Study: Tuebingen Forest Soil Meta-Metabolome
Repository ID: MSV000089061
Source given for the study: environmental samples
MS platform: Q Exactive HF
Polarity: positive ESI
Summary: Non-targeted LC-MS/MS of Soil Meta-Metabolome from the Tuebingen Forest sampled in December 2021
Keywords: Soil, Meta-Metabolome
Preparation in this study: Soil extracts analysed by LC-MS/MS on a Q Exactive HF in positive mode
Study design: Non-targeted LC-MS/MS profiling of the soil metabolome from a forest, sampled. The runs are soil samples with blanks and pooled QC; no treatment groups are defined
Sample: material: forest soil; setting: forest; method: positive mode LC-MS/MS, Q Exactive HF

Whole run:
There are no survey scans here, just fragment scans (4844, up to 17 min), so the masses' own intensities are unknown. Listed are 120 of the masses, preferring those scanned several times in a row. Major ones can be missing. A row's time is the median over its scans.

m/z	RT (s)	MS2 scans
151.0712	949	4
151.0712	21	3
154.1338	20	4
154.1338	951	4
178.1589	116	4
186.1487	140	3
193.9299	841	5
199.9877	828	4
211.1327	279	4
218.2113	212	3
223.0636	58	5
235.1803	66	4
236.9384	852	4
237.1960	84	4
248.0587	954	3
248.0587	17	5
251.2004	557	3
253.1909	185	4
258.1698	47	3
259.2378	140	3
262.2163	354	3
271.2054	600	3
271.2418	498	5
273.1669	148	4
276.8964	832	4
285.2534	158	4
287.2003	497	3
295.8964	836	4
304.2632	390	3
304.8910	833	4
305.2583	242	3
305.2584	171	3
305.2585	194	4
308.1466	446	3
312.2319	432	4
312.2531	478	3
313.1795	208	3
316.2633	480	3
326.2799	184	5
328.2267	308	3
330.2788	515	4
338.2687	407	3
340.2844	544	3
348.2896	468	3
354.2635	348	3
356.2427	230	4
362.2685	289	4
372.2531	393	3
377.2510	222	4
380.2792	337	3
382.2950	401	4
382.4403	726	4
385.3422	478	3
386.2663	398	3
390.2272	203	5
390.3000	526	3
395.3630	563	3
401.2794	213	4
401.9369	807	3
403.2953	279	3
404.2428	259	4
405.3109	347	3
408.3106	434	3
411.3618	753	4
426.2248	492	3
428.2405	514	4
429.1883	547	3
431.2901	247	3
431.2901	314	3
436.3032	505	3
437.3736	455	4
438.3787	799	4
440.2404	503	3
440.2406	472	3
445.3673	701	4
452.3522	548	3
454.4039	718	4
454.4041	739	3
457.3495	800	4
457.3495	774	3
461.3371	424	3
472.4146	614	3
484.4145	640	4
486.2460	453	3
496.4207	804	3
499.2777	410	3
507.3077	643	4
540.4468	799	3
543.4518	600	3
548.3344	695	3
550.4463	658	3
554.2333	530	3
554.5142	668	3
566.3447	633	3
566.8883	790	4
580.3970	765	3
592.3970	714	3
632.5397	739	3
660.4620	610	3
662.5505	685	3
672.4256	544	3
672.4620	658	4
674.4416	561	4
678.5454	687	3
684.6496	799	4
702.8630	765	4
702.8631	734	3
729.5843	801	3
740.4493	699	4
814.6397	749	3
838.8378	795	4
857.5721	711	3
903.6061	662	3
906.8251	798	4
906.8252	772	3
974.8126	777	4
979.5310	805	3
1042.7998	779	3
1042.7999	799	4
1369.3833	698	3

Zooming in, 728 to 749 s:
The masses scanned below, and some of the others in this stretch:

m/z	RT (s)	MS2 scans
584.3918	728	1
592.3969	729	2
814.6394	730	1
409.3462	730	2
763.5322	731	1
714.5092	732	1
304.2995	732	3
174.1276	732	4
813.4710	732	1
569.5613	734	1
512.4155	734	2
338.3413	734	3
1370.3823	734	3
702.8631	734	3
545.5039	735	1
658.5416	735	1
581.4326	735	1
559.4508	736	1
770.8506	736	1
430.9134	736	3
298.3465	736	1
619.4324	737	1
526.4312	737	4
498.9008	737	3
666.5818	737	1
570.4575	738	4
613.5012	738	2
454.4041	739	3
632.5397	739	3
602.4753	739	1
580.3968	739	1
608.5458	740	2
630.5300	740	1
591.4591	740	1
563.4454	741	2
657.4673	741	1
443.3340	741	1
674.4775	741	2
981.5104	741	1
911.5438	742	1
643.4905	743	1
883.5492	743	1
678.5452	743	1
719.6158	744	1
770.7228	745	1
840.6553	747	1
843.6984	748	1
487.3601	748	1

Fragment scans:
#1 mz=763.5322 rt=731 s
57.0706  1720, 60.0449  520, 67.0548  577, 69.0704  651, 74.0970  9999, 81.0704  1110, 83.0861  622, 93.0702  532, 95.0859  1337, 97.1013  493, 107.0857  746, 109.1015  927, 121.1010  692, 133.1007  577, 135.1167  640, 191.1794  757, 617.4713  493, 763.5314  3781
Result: By mass alone: 109.1015 C8H13+, 107.0857 C8H11+, 95.0859 C7H11+, 93.0702 C7H9+, 60.0449 C2H6NO+.

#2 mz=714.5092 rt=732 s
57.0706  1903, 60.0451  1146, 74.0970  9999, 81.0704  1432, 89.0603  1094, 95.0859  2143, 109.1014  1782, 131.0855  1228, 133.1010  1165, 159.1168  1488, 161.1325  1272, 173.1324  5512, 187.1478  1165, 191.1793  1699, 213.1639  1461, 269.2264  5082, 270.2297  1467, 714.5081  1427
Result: By mass alone: 161.1325 C12H17+, 109.1014 C8H13+, 95.0859 C7H11+.

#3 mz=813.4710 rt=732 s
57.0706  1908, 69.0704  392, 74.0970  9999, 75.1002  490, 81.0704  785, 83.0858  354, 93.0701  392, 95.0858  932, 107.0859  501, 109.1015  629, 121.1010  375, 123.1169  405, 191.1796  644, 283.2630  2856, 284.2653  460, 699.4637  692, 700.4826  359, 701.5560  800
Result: By mass alone: 109.1015 C8H13+, 107.0859 C8H11+, 95.0858 C7H11+.

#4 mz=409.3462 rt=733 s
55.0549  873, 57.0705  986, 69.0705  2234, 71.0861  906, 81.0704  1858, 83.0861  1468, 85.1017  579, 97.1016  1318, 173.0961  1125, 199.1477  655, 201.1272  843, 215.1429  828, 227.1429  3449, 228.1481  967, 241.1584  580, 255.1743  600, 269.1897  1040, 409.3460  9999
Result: Composition C29H45O+; not identified further.
Assigned peaks:
- 55.0549 C4H7+
- 57.0705 C4H9+
- 69.0705 C5H9+
- 71.0861 C5H11+
- 81.0704 C6H9+
- 83.0861 C6H11+
- 85.1017 C6H13+
- 97.1016 C7H13+
- 173.0961 C12H13O+
- 199.1477 C15H19+
- 201.1272 C14H17O+
- 215.1429 C15H19O+
- 227.1429 C16H19O+
- 241.1584 C17H21O+
- 255.1743 C18H23O+
- 269.1897 C19H25O+
- 409.3460 precursor

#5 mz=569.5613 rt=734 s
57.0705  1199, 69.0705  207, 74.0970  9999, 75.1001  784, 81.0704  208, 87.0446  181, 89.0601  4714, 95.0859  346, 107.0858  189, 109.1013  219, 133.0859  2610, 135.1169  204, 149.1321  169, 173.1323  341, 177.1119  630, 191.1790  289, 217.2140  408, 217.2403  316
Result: By mass alone: 89.0601 C4H9O2+. Often a marker: 89.0601 (polyethylene glycol unit); isomers are possible.

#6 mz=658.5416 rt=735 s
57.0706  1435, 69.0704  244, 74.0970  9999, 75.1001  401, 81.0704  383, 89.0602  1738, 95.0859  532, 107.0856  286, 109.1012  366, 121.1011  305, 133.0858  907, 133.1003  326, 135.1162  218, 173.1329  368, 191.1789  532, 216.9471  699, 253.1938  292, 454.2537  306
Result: Composition C41H72NO5+; not identified further.
Assigned peaks:
- 57.0706 C4H9+
- 95.0859 C7H11+
- 191.1789 C14H23+

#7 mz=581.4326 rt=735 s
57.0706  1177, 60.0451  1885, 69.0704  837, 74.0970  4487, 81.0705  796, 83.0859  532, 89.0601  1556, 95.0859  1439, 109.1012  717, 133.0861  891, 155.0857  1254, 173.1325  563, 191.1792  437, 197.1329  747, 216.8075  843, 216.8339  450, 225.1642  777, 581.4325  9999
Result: By mass alone: 155.0857 C12H11+, 109.1012 C8H13+, 95.0859 C7H11+, 89.0601 C4H9O2+, 83.0859 C6H11+. Often a marker: 89.0601 (polyethylene glycol unit); isomers are possible.

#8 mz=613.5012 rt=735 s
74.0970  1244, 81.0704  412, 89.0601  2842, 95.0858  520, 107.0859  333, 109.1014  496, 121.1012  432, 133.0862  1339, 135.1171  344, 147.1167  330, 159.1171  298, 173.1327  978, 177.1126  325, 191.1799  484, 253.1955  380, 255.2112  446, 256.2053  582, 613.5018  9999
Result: By mass alone: 109.1014 C8H13+, 107.0859 C8H11+, 95.0858 C7H11+, 89.0601 C4H9O2+, 81.0704 C6H9+. Often a marker: 89.0601 (polyethylene glycol unit); isomers are possible.

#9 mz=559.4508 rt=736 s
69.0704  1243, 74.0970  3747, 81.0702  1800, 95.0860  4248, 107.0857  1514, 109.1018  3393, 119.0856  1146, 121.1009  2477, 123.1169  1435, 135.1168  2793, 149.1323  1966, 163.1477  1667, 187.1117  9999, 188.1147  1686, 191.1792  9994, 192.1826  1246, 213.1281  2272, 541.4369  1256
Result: By mass alone: 149.1323 C11H17+, 119.0856 C9H11+, 107.0857 C8H11+, 95.0860 C7H11+, 81.0702 C6H9+, 69.0704 C5H9+.

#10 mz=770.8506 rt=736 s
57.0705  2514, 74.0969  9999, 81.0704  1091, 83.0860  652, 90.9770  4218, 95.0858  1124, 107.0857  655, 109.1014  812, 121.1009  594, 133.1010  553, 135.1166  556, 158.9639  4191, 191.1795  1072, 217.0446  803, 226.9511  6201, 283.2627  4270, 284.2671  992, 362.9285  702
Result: By mass alone: 109.1014 C8H13+, 107.0857 C8H11+, 95.0858 C7H11+, 83.0860 C6H11+.

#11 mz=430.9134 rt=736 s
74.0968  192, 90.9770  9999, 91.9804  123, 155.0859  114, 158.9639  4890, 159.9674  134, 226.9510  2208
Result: Likely salt cluster ion.

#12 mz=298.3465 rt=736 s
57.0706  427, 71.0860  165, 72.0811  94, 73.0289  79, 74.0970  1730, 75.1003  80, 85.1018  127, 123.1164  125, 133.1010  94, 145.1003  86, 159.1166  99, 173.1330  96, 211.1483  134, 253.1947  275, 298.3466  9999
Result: Composition C20H44N+; not identified further. Class: Organonitrogen compounds.
Assigned peaks:
- 57.0706 C4H9+
- 71.0860 C5H11+
- 72.0811 C4H10N+
- 74.0970 C4H12N+
- 85.1018 C6H13+
- 298.3466 precursor

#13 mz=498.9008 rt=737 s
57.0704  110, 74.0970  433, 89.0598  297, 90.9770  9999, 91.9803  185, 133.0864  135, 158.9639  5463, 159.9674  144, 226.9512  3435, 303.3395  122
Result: Likely salt cluster ion.

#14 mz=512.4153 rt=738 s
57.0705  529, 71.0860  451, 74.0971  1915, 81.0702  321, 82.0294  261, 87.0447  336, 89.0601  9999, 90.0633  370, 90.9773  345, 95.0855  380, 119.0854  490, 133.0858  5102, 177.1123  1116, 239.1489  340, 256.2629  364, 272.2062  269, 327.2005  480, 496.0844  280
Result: Tentatively Dodecylheptaglycol, CCCCCCCCCCCCOCCOCCOCCOCCOCCOCCOCCO or a related isomer (C26H54O8, [M+NH4]+). Class: Organooxygen compounds.
Assigned peaks:
- 57.0705 C4H9+
- 71.0860 C5H11+
- 89.0601 C4H9O2+
- 119.0854 C9H11+
- 177.1123 C8H17O4+
- 327.2005 C14H31O8+

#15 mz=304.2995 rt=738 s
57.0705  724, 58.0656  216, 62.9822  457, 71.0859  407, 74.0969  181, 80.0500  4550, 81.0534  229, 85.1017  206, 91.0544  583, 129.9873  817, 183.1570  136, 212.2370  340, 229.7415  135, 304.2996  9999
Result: [M]+ of C21H38N: Cetylpyridinium, CCCCCCCCCCCCCCCC[n+]1ccccc1, or an isomer much like it. Class: Pyridines and derivatives.
Assigned peaks:
- 57.0705 C4H9+
- 58.0656 C3H8N+
- 71.0859 C5H11+
- 80.0500 C5H6N+
- 85.1017 C6H13+
- 91.0544 C7H7+
- 212.2370 C14H30N+ loss of C7H8
- 304.2996 precursor

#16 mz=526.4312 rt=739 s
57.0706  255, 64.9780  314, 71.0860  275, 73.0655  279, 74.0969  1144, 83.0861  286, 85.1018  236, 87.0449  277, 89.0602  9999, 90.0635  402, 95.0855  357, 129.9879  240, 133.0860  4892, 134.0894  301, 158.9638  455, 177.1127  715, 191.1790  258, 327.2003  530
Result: Best ion formula, uncertain: C27H60NO8+. Class: Organooxygen compounds.
Possible structures for C27H56O8 [M+NH4]+ (probability):
- 0.24 CCCCCCCCCCCCCOCCOCCOCCOCCOCCOCCOCCO
- 0.03 CC(C)CCCCCCCCCCOCCOCCOCCOCCOCCOCCOCCO
- 0.03 CCCCCCCCCCCC(C)OCCOCCOCCOCCOCCOCCOCCO (in silico)
- 0.70 none of these

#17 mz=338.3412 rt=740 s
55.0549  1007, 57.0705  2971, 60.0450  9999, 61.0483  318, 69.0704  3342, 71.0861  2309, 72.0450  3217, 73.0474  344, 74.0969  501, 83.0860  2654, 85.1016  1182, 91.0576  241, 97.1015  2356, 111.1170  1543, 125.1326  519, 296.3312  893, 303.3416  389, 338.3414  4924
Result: Likely formula C22H43NO ([M+H]+, ion C22H44NO+).
Assigned peaks:
- 55.0549 C4H7+
- 57.0705 C4H9+
- 60.0450 C2H6NO+
- 69.0704 C5H9+
- 71.0861 C5H11+
- 72.0450 C3H6NO+
- 74.0969 C4H12N+
- 83.0860 C6H11+
- 85.1016 C6H13+
- 97.1015 C7H13+
- 111.1170 C8H15+
- 125.1326 C9H17+
- 296.3312 C20H42N+ loss of C2H2O
- 338.3414 precursor
Possible structures for C22H43NO [M+H]+ (probability):
- 0.28 N-[(E,7R,11R)-3,7,11,15-tetramethylhexadec-2-enyl]acetamide, CC(=O)NCC=C(C)CCCC(C)CCCC(C)CCCC(C)C
- 0.08 CCCCCCCCC=CCCCCCCCCCCNC(C)=O (in silico)
- 0.64 none of these

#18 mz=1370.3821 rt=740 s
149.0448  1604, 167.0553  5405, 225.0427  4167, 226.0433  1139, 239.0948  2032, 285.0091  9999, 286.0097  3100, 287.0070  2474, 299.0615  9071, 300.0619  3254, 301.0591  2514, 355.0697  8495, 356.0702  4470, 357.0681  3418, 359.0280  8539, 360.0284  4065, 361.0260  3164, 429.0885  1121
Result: Likely siloxane background ion.

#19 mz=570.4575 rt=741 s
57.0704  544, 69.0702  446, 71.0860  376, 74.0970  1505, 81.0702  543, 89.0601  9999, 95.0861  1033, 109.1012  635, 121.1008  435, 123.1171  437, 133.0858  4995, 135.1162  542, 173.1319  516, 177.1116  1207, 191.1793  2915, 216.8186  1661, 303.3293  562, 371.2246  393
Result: Best ion formula, uncertain: C29H64NO9+. Class: Organooxygen compounds. A better scan would help confirm this.
Assigned peaks:
- 57.0704 C4H9+
- 69.0702 C5H9+
- 81.0702 C6H9+
- 89.0601 C4H9O2+
- 95.0861 C7H11+
- 109.1012 C8H13+
- 177.1116 C8H17O4+
- 191.1793 C14H23+
Possible structures for C29H60O9 [M+NH4]+ (probability):
- 0.14 CCCCCCCCCCCCCOCCOCCOCCOCCOCCOCCOCCOCCO
- 0.86 none of these

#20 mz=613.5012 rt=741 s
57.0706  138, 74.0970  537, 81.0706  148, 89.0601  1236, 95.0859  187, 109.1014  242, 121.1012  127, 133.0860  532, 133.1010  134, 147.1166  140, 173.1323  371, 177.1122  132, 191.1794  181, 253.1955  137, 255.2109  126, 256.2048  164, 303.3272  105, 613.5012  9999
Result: By mass alone: 109.1014 C8H13+, 95.0859 C7H11+, 89.0601 C4H9O2+. Often a marker: 89.0601 (polyethylene glycol unit); isomers are possible.

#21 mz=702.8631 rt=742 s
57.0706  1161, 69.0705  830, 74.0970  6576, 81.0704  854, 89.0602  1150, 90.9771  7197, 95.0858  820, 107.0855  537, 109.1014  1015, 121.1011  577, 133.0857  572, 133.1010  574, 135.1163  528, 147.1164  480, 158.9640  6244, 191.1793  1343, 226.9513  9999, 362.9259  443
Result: By mass alone: 109.1014 C8H13+, 107.0855 C8H11+, 95.0858 C7H11+, 89.0602 C4H9O2+.

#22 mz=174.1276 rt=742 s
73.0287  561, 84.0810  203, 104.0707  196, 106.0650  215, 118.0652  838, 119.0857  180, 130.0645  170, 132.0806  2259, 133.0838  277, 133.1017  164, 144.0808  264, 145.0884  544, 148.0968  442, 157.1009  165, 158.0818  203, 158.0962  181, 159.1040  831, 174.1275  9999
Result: Likely 2,2,4-Trimethyl-1,2-dihydroquinoline, CC1=CC(C)(C)Nc2ccccc21 (C12H15N, [M+H]+). Class: Quinolines and derivatives.
Assigned peaks:
- 84.0810 C5H10N+ loss of C7H6
- 106.0650 C7H8N+ loss of C5H8
- 118.0652 C8H8N+ loss of C4H8
- 119.0857 C9H11+ loss of C3H5N
- 130.0645 C9H8N+ loss of C3H8
- 132.0806 C9H10N+ loss of C3H6
- 144.0808 C10H10N+ loss of C2H6
- 157.1009 C12H13+ loss of NH3
- 158.0962 C11H12N+ loss of CH4
- 159.1040 C11H13N+•
- 174.1275 precursor
Possible structures for C12H15N [M+H]+ (probability):
- 0.72 2,2,4-Trimethyl-1,2-dihydroquinoline, CC1=CC(C)(C)Nc2ccccc21
- 0.28 none of these

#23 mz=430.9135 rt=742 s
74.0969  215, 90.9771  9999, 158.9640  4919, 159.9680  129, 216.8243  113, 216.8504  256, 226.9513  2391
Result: Likely salt cluster ion.

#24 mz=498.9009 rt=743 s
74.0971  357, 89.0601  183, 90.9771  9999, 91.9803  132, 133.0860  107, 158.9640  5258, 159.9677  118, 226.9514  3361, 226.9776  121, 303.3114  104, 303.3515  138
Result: Likely salt cluster ion.

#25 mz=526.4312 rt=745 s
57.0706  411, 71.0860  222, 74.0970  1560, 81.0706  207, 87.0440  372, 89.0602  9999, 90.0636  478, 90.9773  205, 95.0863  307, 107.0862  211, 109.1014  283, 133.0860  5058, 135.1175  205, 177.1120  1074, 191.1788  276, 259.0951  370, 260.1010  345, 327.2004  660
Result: Best ion formula, uncertain: C27H60NO8+. Class: Organooxygen compounds.
Assigned peaks:
- 57.0706 C4H9+
Possible structures for C27H56O8 [M+NH4]+ (probability):
- 0.24 CCCCCCCCCCCCCOCCOCCOCCOCCOCCOCCOCCO
- 0.03 CC(C)CCCCCCCCCCOCCOCCOCCOCCOCCOCCOCCO
- 0.03 CCCCCCCCCCCC(C)OCCOCCOCCOCCOCCOCCOCCO (in silico)
- 0.70 none of these

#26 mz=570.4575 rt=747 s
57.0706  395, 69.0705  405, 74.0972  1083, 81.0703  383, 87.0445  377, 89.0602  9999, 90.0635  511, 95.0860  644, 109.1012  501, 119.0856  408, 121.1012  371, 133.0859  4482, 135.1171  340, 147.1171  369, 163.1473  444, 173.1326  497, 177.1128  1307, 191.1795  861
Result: Best ion formula, uncertain: C29H64NO9+. Class: Organooxygen compounds.
Assigned peaks:
- 69.0705 C5H9+
- 89.0602 C4H9O2+
- 95.0860 C7H11+
- 109.1012 C8H13+
- 119.0856 C9H11+
- 163.1473 C12H19+
- 177.1128 C8H17O4+
- 191.1795 C14H23+
Possible structures for C29H60O9 [M+NH4]+ (probability):
- 0.19 CCCCCCCCCCCCCOCCOCCOCCOCCOCCOCCOCCOCCO
- 0.81 none of these

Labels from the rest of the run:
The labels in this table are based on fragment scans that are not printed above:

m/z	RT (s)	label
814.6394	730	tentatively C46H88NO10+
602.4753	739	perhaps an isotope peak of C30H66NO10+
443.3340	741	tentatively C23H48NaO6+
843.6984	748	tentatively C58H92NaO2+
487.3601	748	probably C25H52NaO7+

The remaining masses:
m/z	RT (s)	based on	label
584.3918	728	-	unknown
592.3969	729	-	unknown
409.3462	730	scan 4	C29H45O+
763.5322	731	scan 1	unknown
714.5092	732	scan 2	unknown
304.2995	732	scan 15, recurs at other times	Cetylpyridinium or an isomer, C21H38N [M]+, usually a lab contaminant (perhaps background, or a peak's tail)
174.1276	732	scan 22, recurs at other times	likely 2,2,4-Trimethyl-1,2-dihydroquinoline, C12H15N [M+H]+, usually a lab contaminant (perhaps background, or a peak's tail)
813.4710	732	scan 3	unknown
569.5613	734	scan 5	unknown
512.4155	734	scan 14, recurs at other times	tentatively Dodecylheptaglycol or an isomer, C26H54O8 [M+NH4]+, usually a lab contaminant (perhaps background, or a peak's tail)
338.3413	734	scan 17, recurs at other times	probably C22H43NO [M+H]+ (perhaps background, or a peak's tail)
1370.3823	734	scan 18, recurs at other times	probably a siloxane background ion (perhaps background, or a peak's tail)
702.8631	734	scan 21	unknown
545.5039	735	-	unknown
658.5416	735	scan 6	C41H72NO5+
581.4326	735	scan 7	unknown
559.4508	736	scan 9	unknown
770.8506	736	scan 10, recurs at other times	unknown (perhaps background, or a peak's tail)
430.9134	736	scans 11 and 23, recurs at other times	probably a salt cluster ion (perhaps background, or a peak's tail)
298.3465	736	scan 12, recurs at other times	C20H44N+ (perhaps background, or a peak's tail)
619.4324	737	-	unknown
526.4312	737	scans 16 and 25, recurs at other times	tentatively C27H60NO8+ (perhaps background, or a peak's tail)
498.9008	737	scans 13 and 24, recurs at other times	probably a salt cluster ion (perhaps background, or a peak's tail)
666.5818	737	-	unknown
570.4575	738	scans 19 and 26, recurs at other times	tentatively C29H64NO9+ (perhaps background, or a peak's tail)
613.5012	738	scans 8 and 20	unknown
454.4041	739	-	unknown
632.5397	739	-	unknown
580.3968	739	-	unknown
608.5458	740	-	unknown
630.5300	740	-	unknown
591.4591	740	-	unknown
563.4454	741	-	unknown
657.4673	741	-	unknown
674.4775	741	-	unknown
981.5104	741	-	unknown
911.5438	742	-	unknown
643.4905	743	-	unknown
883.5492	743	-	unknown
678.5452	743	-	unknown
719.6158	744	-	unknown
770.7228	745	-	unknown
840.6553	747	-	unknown